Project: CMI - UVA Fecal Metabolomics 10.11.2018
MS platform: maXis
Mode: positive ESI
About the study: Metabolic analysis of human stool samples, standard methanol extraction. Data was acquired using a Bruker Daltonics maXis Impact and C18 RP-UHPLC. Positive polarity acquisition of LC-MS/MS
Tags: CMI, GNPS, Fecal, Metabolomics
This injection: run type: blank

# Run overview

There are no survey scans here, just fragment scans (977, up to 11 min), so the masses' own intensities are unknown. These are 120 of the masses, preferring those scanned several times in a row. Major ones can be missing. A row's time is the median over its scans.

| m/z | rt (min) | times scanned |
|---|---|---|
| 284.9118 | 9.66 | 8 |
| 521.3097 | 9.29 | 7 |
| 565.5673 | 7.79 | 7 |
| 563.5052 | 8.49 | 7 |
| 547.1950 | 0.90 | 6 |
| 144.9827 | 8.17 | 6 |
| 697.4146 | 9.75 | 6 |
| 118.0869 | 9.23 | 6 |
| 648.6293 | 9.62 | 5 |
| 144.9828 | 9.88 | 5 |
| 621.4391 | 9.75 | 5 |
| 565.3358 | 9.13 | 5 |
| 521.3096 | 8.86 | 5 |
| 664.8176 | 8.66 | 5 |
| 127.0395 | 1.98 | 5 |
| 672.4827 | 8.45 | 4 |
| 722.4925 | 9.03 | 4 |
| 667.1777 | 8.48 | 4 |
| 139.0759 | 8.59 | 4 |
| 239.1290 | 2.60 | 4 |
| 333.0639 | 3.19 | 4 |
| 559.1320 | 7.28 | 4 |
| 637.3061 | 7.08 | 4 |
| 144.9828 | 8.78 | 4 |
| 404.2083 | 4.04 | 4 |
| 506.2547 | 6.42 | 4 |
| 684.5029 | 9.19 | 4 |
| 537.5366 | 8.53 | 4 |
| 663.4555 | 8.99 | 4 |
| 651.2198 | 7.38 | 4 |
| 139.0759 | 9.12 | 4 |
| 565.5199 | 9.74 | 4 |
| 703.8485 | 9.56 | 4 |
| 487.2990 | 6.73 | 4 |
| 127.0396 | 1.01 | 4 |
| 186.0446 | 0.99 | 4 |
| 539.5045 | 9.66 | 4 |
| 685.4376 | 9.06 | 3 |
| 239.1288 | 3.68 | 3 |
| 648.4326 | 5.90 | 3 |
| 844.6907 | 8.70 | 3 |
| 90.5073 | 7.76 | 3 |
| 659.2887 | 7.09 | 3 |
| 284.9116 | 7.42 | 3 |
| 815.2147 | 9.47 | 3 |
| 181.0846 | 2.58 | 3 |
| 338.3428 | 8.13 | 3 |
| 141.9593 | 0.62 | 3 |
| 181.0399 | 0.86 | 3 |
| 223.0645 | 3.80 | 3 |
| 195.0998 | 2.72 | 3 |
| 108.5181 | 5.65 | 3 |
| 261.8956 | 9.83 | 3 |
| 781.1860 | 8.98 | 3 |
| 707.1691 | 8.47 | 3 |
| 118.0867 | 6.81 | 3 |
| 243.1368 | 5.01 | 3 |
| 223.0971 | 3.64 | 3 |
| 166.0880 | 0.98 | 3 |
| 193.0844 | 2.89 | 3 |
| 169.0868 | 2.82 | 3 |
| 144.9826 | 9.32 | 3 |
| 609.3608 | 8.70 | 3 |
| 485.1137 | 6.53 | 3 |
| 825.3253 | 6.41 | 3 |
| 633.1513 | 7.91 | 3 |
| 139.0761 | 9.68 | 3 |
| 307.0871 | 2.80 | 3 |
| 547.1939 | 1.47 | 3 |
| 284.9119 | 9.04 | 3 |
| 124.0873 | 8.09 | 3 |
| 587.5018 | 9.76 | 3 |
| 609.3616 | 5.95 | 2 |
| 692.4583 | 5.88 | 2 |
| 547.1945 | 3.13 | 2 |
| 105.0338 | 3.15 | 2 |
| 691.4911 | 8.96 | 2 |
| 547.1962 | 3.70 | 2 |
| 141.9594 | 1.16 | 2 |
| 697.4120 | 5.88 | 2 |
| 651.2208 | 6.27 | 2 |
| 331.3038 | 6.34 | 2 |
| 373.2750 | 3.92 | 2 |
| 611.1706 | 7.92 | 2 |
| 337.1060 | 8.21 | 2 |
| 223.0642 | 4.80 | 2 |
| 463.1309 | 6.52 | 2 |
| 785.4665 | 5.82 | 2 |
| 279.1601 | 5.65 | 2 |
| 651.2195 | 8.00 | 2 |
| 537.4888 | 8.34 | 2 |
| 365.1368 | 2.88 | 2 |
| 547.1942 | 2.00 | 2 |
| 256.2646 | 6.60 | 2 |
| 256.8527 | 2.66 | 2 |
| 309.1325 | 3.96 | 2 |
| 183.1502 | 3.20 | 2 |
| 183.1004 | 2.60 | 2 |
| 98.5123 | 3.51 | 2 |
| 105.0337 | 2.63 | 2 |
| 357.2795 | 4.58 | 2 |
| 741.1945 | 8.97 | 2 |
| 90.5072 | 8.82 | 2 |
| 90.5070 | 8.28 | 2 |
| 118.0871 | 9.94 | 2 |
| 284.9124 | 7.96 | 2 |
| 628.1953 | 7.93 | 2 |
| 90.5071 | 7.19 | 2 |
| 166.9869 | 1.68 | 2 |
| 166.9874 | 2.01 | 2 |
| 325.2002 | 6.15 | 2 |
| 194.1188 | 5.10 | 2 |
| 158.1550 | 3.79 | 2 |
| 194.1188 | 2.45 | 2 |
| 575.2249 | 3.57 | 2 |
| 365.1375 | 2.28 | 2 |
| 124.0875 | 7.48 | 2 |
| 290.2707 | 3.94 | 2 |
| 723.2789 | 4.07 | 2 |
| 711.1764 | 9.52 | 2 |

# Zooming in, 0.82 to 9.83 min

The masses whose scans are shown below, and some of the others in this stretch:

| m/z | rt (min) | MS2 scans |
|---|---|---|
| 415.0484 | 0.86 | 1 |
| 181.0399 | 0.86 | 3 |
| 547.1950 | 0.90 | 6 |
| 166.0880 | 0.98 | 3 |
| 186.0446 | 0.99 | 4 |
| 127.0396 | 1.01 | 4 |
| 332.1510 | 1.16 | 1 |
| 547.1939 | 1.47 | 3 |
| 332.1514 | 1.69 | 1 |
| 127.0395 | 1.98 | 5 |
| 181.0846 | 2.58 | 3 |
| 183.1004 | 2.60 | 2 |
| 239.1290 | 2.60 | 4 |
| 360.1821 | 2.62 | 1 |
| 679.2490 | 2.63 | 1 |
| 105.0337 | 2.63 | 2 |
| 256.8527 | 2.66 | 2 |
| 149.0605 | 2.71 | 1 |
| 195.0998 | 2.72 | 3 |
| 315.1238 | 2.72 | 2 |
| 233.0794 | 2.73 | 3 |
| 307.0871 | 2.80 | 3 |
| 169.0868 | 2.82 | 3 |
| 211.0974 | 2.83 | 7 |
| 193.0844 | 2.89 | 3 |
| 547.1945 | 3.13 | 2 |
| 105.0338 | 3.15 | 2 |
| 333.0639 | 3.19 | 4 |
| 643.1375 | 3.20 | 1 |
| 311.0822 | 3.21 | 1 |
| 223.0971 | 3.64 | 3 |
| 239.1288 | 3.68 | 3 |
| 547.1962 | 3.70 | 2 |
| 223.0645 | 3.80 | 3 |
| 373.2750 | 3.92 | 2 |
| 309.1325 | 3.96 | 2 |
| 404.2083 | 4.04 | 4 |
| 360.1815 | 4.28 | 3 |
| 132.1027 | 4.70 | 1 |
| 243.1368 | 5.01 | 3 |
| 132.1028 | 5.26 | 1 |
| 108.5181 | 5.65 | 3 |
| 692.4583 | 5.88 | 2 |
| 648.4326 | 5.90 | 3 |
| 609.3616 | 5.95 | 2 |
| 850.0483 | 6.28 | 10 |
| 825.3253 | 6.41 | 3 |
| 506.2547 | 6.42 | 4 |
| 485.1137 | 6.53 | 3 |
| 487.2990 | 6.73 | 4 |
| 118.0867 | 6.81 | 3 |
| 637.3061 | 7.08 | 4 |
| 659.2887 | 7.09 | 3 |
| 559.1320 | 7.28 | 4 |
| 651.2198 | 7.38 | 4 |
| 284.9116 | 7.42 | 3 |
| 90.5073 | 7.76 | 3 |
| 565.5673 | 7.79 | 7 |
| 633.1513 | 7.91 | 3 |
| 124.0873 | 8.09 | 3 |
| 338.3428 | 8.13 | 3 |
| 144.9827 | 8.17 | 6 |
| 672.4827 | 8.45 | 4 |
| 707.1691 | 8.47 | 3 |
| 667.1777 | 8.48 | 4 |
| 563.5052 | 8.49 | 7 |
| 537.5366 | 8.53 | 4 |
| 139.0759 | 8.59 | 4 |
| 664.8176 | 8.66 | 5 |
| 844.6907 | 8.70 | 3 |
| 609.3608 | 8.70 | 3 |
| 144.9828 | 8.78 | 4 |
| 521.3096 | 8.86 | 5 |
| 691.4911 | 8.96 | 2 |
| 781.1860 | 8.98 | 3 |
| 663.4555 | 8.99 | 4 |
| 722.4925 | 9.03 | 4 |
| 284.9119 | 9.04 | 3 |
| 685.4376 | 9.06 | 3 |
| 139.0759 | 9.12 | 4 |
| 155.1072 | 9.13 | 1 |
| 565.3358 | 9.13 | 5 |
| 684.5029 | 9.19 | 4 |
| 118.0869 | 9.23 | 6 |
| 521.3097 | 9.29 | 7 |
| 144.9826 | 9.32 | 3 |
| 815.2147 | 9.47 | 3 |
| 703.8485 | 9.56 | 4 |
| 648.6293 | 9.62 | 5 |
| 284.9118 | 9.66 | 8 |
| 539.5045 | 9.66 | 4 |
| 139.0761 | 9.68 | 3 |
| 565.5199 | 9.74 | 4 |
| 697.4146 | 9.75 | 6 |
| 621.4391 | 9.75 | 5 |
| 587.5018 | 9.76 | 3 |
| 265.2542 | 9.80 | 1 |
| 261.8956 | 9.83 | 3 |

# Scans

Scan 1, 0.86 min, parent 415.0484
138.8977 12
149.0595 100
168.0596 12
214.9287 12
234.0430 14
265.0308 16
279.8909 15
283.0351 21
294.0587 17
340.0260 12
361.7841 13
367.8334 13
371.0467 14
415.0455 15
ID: Ion formula probably C15H16ClN4O6S+.
Fragment ions:
- 168.0596 C7H10N3S+
- 415.0455 C15H16ClN4O6S+ precursor
Ranked candidates for C15H15ClN4O6S [M+H]+:
- CCOC(=O)c1ccccc1S(=O)(=O)NC(=O)Nc1nc(Cl)cc(OC)n1 (0.49)
- other (0.51)

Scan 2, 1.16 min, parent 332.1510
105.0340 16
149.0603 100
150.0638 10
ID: Best structure, with high confidence: Diethylene glycol dibenzoate, O=C(OCCOCCOC(=O)c1ccccc1)c1ccccc1 (C18H18O5, [M+NH4]+). Likely class: Benzene and substituted derivatives.
Fragment ions:
- 105.0340 C7H5O+ benzoyl
- 149.0603 C9H9O2+ (piece *CCOC(=O)c1ccccc1)
Ranked candidates for C18H18O5 [M+NH4]+:
- Diethylene glycol dibenzoate, O=C(OCCOCCOC(=O)c1ccccc1)c1ccccc1 (0.97)
- other (0.03)

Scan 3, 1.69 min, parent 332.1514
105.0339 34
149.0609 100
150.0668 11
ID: Best structure, with high confidence: Diethylene glycol dibenzoate, O=C(OCCOCCOC(=O)c1ccccc1)c1ccccc1 (C18H18O5, [M+NH4]+).
Fragment ions:
- 105.0339 C7H5O+ benzoyl
- 149.0609 C9H9O2+ (piece *CCOC(=O)c1ccccc1)
Ranked candidates for C18H18O5 [M+NH4]+:
- Diethylene glycol dibenzoate, O=C(OCCOCCOC(=O)c1ccccc1)c1ccccc1 (0.95)
- other (0.05)

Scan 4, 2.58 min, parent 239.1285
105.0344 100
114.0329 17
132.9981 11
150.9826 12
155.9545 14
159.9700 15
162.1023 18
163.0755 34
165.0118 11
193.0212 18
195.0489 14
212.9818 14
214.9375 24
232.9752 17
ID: Ion formula probably C13H19O4+. Much of the strong signal is not assigned to this ion.

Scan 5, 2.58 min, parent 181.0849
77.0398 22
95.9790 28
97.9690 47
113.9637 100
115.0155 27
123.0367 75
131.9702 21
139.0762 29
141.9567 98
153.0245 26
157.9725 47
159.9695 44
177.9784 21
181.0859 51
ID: No confident formula. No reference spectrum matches.

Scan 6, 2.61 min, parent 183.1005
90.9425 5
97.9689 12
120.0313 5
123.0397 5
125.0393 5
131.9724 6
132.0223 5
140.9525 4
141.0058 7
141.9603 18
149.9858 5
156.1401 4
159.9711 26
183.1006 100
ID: Ion formula probably C10H15O3+. This scan alone may not settle the call.

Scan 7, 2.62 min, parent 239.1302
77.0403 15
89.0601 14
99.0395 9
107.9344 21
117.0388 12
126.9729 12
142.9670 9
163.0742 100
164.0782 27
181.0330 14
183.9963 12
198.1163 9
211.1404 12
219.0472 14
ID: Ion formula probably C13H19O4+. This scan alone may not settle the call. Much of the strong signal is not assigned to this ion.

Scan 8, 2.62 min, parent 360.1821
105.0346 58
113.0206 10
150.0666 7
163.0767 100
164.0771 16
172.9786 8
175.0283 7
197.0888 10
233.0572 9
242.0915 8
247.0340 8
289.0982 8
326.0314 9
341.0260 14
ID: The ion is C20H26NO5+.
Fragment ions:
- 105.0346 C7H5O+
- 163.0767 C10H11O2+ (C10H15NO3 lost)

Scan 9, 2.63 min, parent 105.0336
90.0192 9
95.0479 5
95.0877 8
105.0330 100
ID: Ion formula probably C7H5O+.

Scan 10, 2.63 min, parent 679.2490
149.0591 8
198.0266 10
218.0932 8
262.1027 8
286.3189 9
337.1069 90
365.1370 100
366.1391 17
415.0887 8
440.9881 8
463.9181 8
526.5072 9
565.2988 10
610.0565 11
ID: Ion formula probably C35H35N8O5S+.
Fragment ions:
- 149.0591 C9H9O2+
- 198.0266 C5H4N5O4+
- 218.0932 C11H12N3O2+
Ranked candidates for C35H34N8O5S [M+H]+:
- [C-]#[N+]C(=Cc1cc2c(s1)-c1ccc(N(C)CCOC(=O)NCc3ccc(COc4nc(N)nc5nc[nH]c45)cc3)cc1C2(C)C)C(=O)OC (0.20)
- COC(=O)C(C#N)=Cc1cc2c(s1)-c1ccc(N(C)CCOC(=O)NCc3ccc(COc4nc(N)nc5nc[nH]c45)cc3)cc1C2(C)C (0.10)
- other (0.70)

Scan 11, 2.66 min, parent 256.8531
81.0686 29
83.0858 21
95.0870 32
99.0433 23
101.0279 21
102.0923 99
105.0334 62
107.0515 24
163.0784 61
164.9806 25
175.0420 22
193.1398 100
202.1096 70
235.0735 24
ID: Ion formula probably C7HBrCl2Na+. Much of the strong signal is not assigned to this ion.

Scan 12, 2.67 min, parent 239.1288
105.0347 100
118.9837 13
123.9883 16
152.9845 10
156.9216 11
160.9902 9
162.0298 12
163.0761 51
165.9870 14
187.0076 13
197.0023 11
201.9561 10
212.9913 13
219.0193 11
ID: Ion formula probably C13H19O4+.
Fragment ions:
- 105.0347 C7H5O+ (C6H14O3 lost)
- 163.0761 C10H11O2+ (C3H8O2 lost)

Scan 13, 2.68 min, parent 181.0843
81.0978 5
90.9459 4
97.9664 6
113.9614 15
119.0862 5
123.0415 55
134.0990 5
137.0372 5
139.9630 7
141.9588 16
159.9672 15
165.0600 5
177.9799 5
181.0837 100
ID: Ion formula probably C8H14NaO3+. Another ion of the same compound would help confirm this.

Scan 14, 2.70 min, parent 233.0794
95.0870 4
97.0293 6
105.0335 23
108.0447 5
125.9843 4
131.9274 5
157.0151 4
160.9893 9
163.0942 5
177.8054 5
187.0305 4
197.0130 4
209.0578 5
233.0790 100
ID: Ion formula probably C11H14NaO4+. This scan alone may not settle the call.

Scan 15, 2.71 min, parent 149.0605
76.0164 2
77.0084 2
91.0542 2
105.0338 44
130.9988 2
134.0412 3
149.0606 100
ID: Likely formula C9H8O2 ([M+H]+, ion C9H9O2+).
Fragment ions:
- 91.0542 C7H7+ (C2H2O2 lost)
- 105.0338 C7H5O+ (C2H4O lost)
- 149.0606 C9H9O2+ precursor
Ranked candidates for C9H8O2 [M+H]+:
- Cinnamic acid, O=C(O)C=Cc1ccccc1 (0.43)
- Vinyl benzoate, C=COC(=O)c1ccccc1 (0.11)
- 2,3-dihydrocyclohepta[b][1,4]dioxine, C1=CC=CC2=C(C=1)OCCO2 (0.07)
- other (0.39)

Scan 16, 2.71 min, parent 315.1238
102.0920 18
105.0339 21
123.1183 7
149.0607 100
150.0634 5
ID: Likely Diethylene glycol dibenzoate, O=C(OCCOCCOC(=O)c1ccccc1)c1ccccc1 (C18H18O5, [M+H]+).
Fragment ions:
- 105.0339 C7H5O+ benzoyl
- 149.0607 C9H9O2+ (piece *CCOC(=O)c1ccccc1)
Ranked candidates for C18H18O5 [M+H]+:
- Diethylene glycol dibenzoate, O=C(OCCOCCOC(=O)c1ccccc1)c1ccccc1 (0.82)
- other (0.18)

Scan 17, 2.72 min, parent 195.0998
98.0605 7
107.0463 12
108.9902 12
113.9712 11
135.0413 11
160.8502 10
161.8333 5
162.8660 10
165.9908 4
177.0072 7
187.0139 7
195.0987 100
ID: Likely formula C9H16O3 ([M+Na]+, ion C9H16NaO3+).

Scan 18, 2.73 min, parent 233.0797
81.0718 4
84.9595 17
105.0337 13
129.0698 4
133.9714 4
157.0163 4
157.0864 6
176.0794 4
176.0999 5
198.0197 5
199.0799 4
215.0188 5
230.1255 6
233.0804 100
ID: Ion formula probably C11H14NaO4+. This scan alone may not settle the call.

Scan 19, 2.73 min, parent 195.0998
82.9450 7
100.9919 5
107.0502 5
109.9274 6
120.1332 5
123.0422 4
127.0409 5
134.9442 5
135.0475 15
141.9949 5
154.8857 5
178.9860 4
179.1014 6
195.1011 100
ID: Ion formula probably C9H16NaO3+. This scan alone may not settle the call.

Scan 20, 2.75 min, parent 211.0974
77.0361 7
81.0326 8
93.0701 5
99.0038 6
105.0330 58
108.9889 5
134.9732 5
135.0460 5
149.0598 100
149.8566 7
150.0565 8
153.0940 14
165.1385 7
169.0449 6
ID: Likely 2-(2-Hydroxyethoxy)ethyl benzoate, O=C(OCCOCCO)c1ccccc1 (C11H14O4, [M+H]+). Likely class: Benzene and substituted derivatives. This scan alone may not settle the call.
Fragment ions:
- 81.0326 C5H5O+ (C6H10O3 lost)
- 93.0701 C7H9+ (C4H6O4 lost)
- 105.0330 C7H5O+ benzoyl
- 149.0598 C9H9O2+ (piece *CCOC(=O)c1ccccc1)
Ranked candidates for C11H14O4 [M+H]+:
- 2-(2-Hydroxyethoxy)ethyl benzoate, O=C(OCCOCCO)c1ccccc1 (0.77)
- other (0.23)

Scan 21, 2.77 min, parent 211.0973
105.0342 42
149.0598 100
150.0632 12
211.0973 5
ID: Likely 2-(2-Hydroxyethoxy)ethyl benzoate, O=C(OCCOCCO)c1ccccc1 (C11H14O4, [M+H]+). Likely class: Benzene and substituted derivatives. This scan alone may not settle the call.
Fragment ions:
- 105.0342 C7H5O+ benzoyl
- 149.0598 C9H9O2+ (piece *CCOC(=O)c1ccccc1)
- 211.0973 C11H15O4+ precursor
Ranked candidates for C11H14O4 [M+H]+:
- 2-(2-Hydroxyethoxy)ethyl benzoate, O=C(OCCOCCO)c1ccccc1 (0.77)
- other (0.23)

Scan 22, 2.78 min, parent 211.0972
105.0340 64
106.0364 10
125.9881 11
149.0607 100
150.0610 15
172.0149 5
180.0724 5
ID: Likely 2-(2-Hydroxyethoxy)ethyl benzoate, O=C(OCCOCCO)c1ccccc1 (C11H14O4, [M+H]+). Likely class: Benzene and substituted derivatives. This scan alone may not settle the call.
Fragment ions:
- 105.0340 C7H5O+ benzoyl
- 149.0607 C9H9O2+ (piece *CCOC(=O)c1ccccc1)
Ranked candidates for C11H14O4 [M+H]+:
- 2-(2-Hydroxyethoxy)ethyl benzoate, O=C(OCCOCCO)c1ccccc1 (0.77)
- other (0.23)

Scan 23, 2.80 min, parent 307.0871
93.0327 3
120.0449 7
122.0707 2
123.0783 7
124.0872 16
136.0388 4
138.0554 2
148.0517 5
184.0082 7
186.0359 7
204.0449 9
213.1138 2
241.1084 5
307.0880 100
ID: Likely Cc1cc(C)nc(NS(=O)(=O)c2ccc(NC=O)cc2)n1 (C13H14N4O3S, [M+H]+).
Fragment ions:
- 93.0327 C6H5O+
- 120.0449 C7H6NO+ (piece *c1ccc(NC=O)cc1)
- 122.0707 C6H8N3+ (piece *Nc1nc(C)cc(C)n1)
- 123.0783 C6H9N3+•
- 124.0872 C6H10N3+ (piece *Nc1nc(C)cc(C)n1)
- 136.0388 C7H6NO2+ (C6H9N3OS lost)
- 138.0554 C7H8NO2+ (C6H7N3OS lost)
- 148.0517 C7H6N3O+ (C6H9NO2S lost)
- 186.0359 C8H10O3S+•
- 204.0449 C6H10N3O3S+ (C7H5N lost)
- 213.1138 C12H13N4+ (CH2O3S lost)
- 241.1084 C13H13N4O+ (H2O2S lost)
- 307.0880 C13H15N4O3S+ precursor
Ranked candidates for C13H14N4O3S [M+H]+:
- Cc1cc(C)nc(NS(=O)(=O)c2ccc(NC=O)cc2)n1 (0.72)
- other (0.28)

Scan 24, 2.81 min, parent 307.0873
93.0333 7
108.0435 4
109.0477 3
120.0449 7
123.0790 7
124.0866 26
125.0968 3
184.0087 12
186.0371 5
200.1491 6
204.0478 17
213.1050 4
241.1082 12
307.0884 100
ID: Likely formula C13H14N4O3S ([M+H]+, ion C13H15N4O3S+).
Fragment ions:
- 93.0333 C6H5O+
- 120.0449 C7H6NO+ (C6H9N3O2S lost)
- 123.0790 C6H9N3+•
- 124.0866 C6H10N3+ (C7H5NO3S lost)
- 186.0371 C11H8NS+ (C2H7N3O3 lost)
- 204.0478 C11H10NOS+ (C2H5N3O2 lost)
- 241.1082 C13H13N4O+ (H2O2S lost)
- 307.0884 C13H15N4O3S+ precursor
Ranked candidates for C13H14N4O3S [M+H]+:
- Cc1cc(C)nc(NS(=O)(=O)c2ccc(NC=O)cc2)n1 (0.16)
- C=Nc1ccc(S(=O)(=O)Nc2nc(C)cc(C)n2)cc1O (in silico) (0.08)
- CC(=O)Nc1ccc(S(=O)(=O)Nc2nccc(C)n2)cc1 (0.06)
- formylsulfamethin, Cc1cc(NS(=O)(=O)c2ccc(NC=O)cc2)nc(C)n1 (0.05)
- C=Nc1ccc(S(=O)(=O)Nc2nc(C)cc(C)n2)c(O)c1 (in silico) (0.03)
- other (0.62)

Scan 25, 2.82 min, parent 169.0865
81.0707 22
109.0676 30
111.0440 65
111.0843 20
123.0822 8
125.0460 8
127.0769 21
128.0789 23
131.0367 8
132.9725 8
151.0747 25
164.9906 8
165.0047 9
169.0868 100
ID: Likely formula C9H12O3 ([M+H]+, ion C9H13O3+).

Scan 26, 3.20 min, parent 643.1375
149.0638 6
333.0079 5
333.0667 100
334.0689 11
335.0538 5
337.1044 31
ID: The ion is C24H28N8NaO8S2+.
Fragment ions:
- 149.0638 C6H13O2S+

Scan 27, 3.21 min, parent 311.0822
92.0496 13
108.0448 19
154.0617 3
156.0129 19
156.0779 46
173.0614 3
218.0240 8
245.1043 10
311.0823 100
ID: Sulfadimethoxine, C12H14N4O4S, [M+H]+, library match (level 2). SMILES COc1cc(NS(=O)(=O)c2ccc(N)cc2)nc(OC)n1 Ambiguous: Sulfadoxine (COc1ncnc(NS(=O)(=O)c2ccc(N)cc2)c1OC) fits too.
Fragment ions:
- 92.0496 C6H6N+
- 108.0448 C6H6NO+
- 154.0617 C6H8N3O2+ (C6H7NO2S lost)
- 156.0779 C6H10N3O2+ (C6H5NO2S lost)
- 218.0240 C6H8N3O4S+ (C6H7N lost)
- 245.1043 C12H13N4O2+ (H2O2S lost)
- 311.0823 C12H15N4O4S+ precursor

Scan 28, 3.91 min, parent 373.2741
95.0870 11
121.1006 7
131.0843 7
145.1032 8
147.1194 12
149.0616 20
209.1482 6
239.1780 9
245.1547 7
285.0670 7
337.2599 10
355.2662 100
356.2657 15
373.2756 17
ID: The ion is C24H37O3+.
Fragment ions:
- 121.1006 C9H13+
- 239.1780 C18H23+ (C6H14O3 lost)
- 245.1547 C16H21O2+ (C8H16O lost)
- 355.2662 C24H35O2+ (H2O lost)
- 373.2756 C24H37O3+ precursor

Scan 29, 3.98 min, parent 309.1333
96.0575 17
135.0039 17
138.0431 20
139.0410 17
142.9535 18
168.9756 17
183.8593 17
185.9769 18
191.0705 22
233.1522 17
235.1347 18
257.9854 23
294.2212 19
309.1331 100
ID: Ion formula probably C14H22NaO6+. This scan alone may not settle the call.

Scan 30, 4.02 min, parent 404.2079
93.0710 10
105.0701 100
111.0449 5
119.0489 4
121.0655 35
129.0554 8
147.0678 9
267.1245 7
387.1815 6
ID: Likely formula C22H26O6 ([M+NH4]+, ion C22H30NO6+).
Fragment ions:
- 93.0710 C7H9+
- 105.0701 C8H9+
- 111.0449 C6H7O2+
- 119.0489 C8H7O+
- 121.0655 C8H9O+
- 129.0554 C6H9O3+
- 267.1245 C14H19O5+ (C8H11NO lost)
- 387.1815 C22H27O6+ (NH3 lost)
Ranked candidates for C22H26O6 [M+NH4]+:
- Cc1ccc(C2OC3COC(c4ccc(C)cc4)OC3C(C(O)CO)O2)cc1 (0.47)
- Cc1ccc(C2OCC(C(O)C(O)C3COC(c4ccc(C)cc4)O3)O2)cc1 (0.09)
- Cc1ccccc1C1OC2COC(c3ccccc3C)OC2C(C(O)CO)O1 (0.04)
- Cc1ccc(C2OCC(C3OC(c4ccc(C)cc4)OC3C(O)CO)O2)cc1 (0.03)
- other (0.37)

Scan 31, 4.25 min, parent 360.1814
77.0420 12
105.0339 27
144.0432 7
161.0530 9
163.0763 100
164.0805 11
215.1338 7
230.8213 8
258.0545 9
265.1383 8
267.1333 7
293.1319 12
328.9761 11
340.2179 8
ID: The ion is C20H26NO5+.
Fragment ions:
- 105.0339 C7H5O+
- 163.0763 C10H11O2+ (C10H15NO3 lost)

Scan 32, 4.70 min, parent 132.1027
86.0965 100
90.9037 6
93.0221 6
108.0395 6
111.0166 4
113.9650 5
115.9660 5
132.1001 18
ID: Likely formula C6H13NO2 ([M+H]+, ion C6H14NO2+).
Fragment ions:
- 86.0965 C5H12N+ (CH2O2 lost)
Ranked candidates for C6H13NO2 [M+H]+:
- Isoleucine, CCC(C)C(N)C(=O)O (0.15)
- Leucine, CC(C)CC(N)C(=O)O (0.06)
- other (0.79)

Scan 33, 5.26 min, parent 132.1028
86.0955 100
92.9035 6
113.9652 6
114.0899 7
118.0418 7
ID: Likely formula C6H13NO2 ([M+H]+, ion C6H14NO2+).
Fragment ions:
- 86.0955 C5H12N+ (CH2O2 lost)
Ranked candidates for C6H13NO2 [M+H]+:
- Leucine, CC(C)CC(N)C(=O)O (0.18)
- Isoleucine, CCC(C)C(N)C(=O)O (0.04)
- other (0.78)

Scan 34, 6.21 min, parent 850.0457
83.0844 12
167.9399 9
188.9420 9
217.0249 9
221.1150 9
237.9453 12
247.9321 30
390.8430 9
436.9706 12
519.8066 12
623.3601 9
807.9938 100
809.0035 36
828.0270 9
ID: Neutral losses: C3H6 to 807.9938. Fragments with one fitting formula: 83.0844 C6H11+. No confident formula. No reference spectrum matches.

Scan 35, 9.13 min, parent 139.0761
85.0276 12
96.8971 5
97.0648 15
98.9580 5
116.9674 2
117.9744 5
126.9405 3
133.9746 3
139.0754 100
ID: Likely formula C8H10O2 ([M+H]+, ion C8H11O2+).
Fragment ions:
- 85.0276 C4H5O2+ (C4H6 lost)
- 97.0648 C6H9O+ (C2H2O lost)
- 139.0754 C8H11O2+ precursor
Ranked candidates for C8H10O2 [M+H]+:
- 3-Acetyl-2,5-dimethylfuran, CC(=O)c1cc(C)oc1C (0.44)
- (2-ethenylcyclobuten-1-yl) acetate, C=CC1=C(OC(C)=O)CC1 (0.05)
- 2-ethenylbuta-1,3-dienyl acetate, C=CC(C=C)=COC(C)=O (0.03)
- other (0.48)

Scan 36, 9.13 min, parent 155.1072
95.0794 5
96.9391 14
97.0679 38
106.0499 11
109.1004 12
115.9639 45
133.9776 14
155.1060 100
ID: Likely formula C9H14O2 ([M+H]+, ion C9H15O2+). Much of the strong signal is not assigned to this ion.

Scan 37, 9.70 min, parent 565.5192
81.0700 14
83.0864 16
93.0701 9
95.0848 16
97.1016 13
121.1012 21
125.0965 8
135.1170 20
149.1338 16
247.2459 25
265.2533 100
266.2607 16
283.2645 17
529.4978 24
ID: The ion is C36H69O4+.
Fragment ions:
- 81.0700 C6H9+
- 83.0864 C6H11+
- 93.0701 C7H9+
- 95.0848 C7H11+
- 97.1016 C7H13+
- 121.1012 C9H13+
- 125.0965 C8H13O+
- 135.1170 C10H15+
- 149.1338 C11H17+
- 265.2533 C18H33O+
- 283.2645 C18H35O2+
- 529.4978 C36H65O2+ (2 H2O lost)

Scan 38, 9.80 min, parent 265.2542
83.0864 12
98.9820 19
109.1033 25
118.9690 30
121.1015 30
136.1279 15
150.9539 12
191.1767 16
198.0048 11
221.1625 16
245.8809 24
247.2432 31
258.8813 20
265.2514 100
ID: Ion formula probably C18H33O+. Much of the strong signal is not assigned to this ion.

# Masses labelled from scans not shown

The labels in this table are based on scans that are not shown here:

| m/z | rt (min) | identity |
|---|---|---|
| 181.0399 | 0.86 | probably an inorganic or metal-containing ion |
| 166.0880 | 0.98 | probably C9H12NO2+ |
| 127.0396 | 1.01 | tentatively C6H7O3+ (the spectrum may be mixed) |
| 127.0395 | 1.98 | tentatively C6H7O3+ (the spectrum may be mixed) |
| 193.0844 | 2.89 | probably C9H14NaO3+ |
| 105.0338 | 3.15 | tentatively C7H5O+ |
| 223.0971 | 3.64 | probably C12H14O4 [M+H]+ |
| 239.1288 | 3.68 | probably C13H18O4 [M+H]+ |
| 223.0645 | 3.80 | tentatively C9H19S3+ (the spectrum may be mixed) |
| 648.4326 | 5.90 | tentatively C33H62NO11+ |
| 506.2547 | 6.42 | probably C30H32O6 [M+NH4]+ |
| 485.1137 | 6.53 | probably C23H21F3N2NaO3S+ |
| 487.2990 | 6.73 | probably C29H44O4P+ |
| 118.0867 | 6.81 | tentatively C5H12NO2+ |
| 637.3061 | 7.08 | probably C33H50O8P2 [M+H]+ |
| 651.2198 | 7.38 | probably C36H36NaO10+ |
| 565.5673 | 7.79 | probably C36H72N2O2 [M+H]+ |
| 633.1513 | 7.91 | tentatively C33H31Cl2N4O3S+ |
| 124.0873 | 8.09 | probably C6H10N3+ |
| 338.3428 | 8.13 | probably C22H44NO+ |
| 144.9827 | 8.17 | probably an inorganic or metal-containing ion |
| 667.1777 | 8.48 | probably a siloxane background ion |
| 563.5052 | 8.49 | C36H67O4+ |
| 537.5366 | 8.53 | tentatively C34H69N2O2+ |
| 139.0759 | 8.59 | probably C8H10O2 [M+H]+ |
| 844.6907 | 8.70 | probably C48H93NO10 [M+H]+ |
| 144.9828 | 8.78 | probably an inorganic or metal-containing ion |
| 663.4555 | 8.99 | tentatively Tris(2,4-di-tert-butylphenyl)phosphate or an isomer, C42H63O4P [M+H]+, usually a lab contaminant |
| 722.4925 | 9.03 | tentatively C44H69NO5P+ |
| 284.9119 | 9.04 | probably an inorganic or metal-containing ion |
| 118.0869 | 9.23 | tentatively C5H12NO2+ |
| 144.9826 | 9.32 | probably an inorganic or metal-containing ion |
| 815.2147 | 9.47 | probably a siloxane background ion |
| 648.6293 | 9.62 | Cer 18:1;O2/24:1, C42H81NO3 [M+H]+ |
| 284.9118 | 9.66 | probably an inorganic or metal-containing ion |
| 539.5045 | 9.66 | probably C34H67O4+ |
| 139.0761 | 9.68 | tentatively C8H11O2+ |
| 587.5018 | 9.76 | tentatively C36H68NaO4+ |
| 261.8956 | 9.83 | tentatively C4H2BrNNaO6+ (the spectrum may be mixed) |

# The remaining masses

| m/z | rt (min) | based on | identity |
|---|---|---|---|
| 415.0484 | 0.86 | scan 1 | tentatively C15H16ClN4O6S+ |
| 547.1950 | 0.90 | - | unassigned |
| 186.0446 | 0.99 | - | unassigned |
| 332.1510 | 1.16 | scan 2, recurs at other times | Diethylene glycol dibenzoate, C18H18O5 [M+NH4]+, usually a lab contaminant (perhaps background, or a peak's tail) |
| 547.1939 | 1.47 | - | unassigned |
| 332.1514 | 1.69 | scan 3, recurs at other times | Diethylene glycol dibenzoate, C18H18O5 [M+NH4]+, usually a lab contaminant (perhaps background, or a peak's tail) |
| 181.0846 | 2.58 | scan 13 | tentatively C8H14NaO3+ |
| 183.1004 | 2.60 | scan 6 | tentatively C10H15O3+ |
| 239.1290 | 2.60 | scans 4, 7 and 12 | tentatively C13H19O4+ (the spectrum may be mixed) |
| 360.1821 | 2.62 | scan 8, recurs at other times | C20H26NO5+ (perhaps background, or a peak's tail) |
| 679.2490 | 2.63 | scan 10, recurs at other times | tentatively C35H35N8O5S+ (perhaps background, or a peak's tail) |
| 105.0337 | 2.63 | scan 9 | tentatively C7H5O+ |
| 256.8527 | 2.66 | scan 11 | tentatively C7HBrCl2Na+ (the spectrum may be mixed) |
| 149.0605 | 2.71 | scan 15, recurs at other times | probably C9H8O2 [M+H]+ (perhaps background, or a peak's tail) |
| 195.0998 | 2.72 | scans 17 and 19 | probably C9H16O3 [M+Na]+ |
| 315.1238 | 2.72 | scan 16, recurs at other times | likely Diethylene glycol dibenzoate, C18H18O5 [M+H]+, usually a lab contaminant (perhaps background, or a peak's tail) |
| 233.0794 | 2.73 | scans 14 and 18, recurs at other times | tentatively C11H14NaO4+ (perhaps background, or a peak's tail) |
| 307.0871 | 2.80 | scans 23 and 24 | likely Cc1cc(C)nc(NS(=O)(=O)c2ccc(NC=O)cc2)n1, C13H14N4O3S [M+H]+ |
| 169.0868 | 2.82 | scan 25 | probably C9H12O3 [M+H]+ |
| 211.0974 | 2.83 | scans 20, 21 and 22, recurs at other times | likely 2-(2-Hydroxyethoxy)ethyl benzoate, C11H14O4 [M+H]+, usually a lab contaminant (perhaps background, or a peak's tail) |
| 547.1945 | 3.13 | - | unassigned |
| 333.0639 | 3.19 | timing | probably [M+Na]+ of the molecule that gives 311.0822 (putatively Sulfadimethoxine or an isomer), often an added standard |
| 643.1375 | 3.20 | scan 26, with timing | probably [2M+Na]+ of the molecule that gives 311.0822 (putatively Sulfadimethoxine or an isomer), often an added standard |
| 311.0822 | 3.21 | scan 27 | putatively Sulfadimethoxine or an isomer, C12H14N4O4S [M+H]+, often an added standard |
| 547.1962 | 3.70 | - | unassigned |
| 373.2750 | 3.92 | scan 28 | C24H37O3+ |
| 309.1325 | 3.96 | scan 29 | tentatively C14H22NaO6+ |
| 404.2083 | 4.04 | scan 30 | probably C22H26O6 [M+NH4]+ |
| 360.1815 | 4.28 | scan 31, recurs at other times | C20H26NO5+ (perhaps background, or a peak's tail) |
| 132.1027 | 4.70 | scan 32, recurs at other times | probably C6H13NO2 [M+H]+ (perhaps background, or a peak's tail) |
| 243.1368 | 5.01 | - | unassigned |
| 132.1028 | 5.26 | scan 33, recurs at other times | probably C6H13NO2 [M+H]+ (perhaps background, or a peak's tail) |
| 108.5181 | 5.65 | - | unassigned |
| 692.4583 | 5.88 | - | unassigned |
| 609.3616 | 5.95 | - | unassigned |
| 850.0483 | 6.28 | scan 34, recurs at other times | unassigned (perhaps background, or a peak's tail) |
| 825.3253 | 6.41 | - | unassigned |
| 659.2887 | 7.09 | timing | probably [M+Na]+ of the molecule that gives 637.3061 (C33H50O8P2) |
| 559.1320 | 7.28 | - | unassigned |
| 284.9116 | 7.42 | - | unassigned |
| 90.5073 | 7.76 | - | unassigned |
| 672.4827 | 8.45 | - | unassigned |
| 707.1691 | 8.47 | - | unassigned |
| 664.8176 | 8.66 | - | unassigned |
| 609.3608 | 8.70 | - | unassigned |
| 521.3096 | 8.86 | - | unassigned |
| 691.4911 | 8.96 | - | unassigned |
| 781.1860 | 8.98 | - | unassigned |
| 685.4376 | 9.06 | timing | probably [M+Na]+ of the molecule that gives 663.4555 (tentatively Tris(2,4-di-tert-butylphenyl)phosphate or an isomer), usually a lab contaminant |
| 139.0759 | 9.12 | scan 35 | probably C8H10O2 [M+H]+ |
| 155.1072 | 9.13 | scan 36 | probably C9H14O2 [M+H]+ (the spectrum may be mixed) |
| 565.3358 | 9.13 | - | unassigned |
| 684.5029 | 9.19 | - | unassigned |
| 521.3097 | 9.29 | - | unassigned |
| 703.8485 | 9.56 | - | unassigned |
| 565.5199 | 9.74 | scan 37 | C36H69O4+ |
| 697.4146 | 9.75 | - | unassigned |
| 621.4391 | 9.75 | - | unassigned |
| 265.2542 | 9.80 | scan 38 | tentatively C18H33O+ (the spectrum may be mixed) |

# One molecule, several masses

- At 3.21 min, 3 masses probably come from one molecule, putatively Sulfadimethoxine or an isomer (C12H14N4O4S), often an added standard: 311.0822 [M+H]+, 333.0639 [M+Na]+ and 643.1375 [2M+Na]+.
- At 7.08 min, 2 masses probably come from one molecule, C33H50O8P2: 637.3061 [M+H]+ and 659.2887 [M+Na]+.
- At 8.99 min, 2 masses probably come from one molecule, tentatively Tris(2,4-di-tert-butylphenyl)phosphate or an isomer (C42H63O4P), usually a lab contaminant: 663.4555 [M+H]+ and 685.4376 [M+Na]+.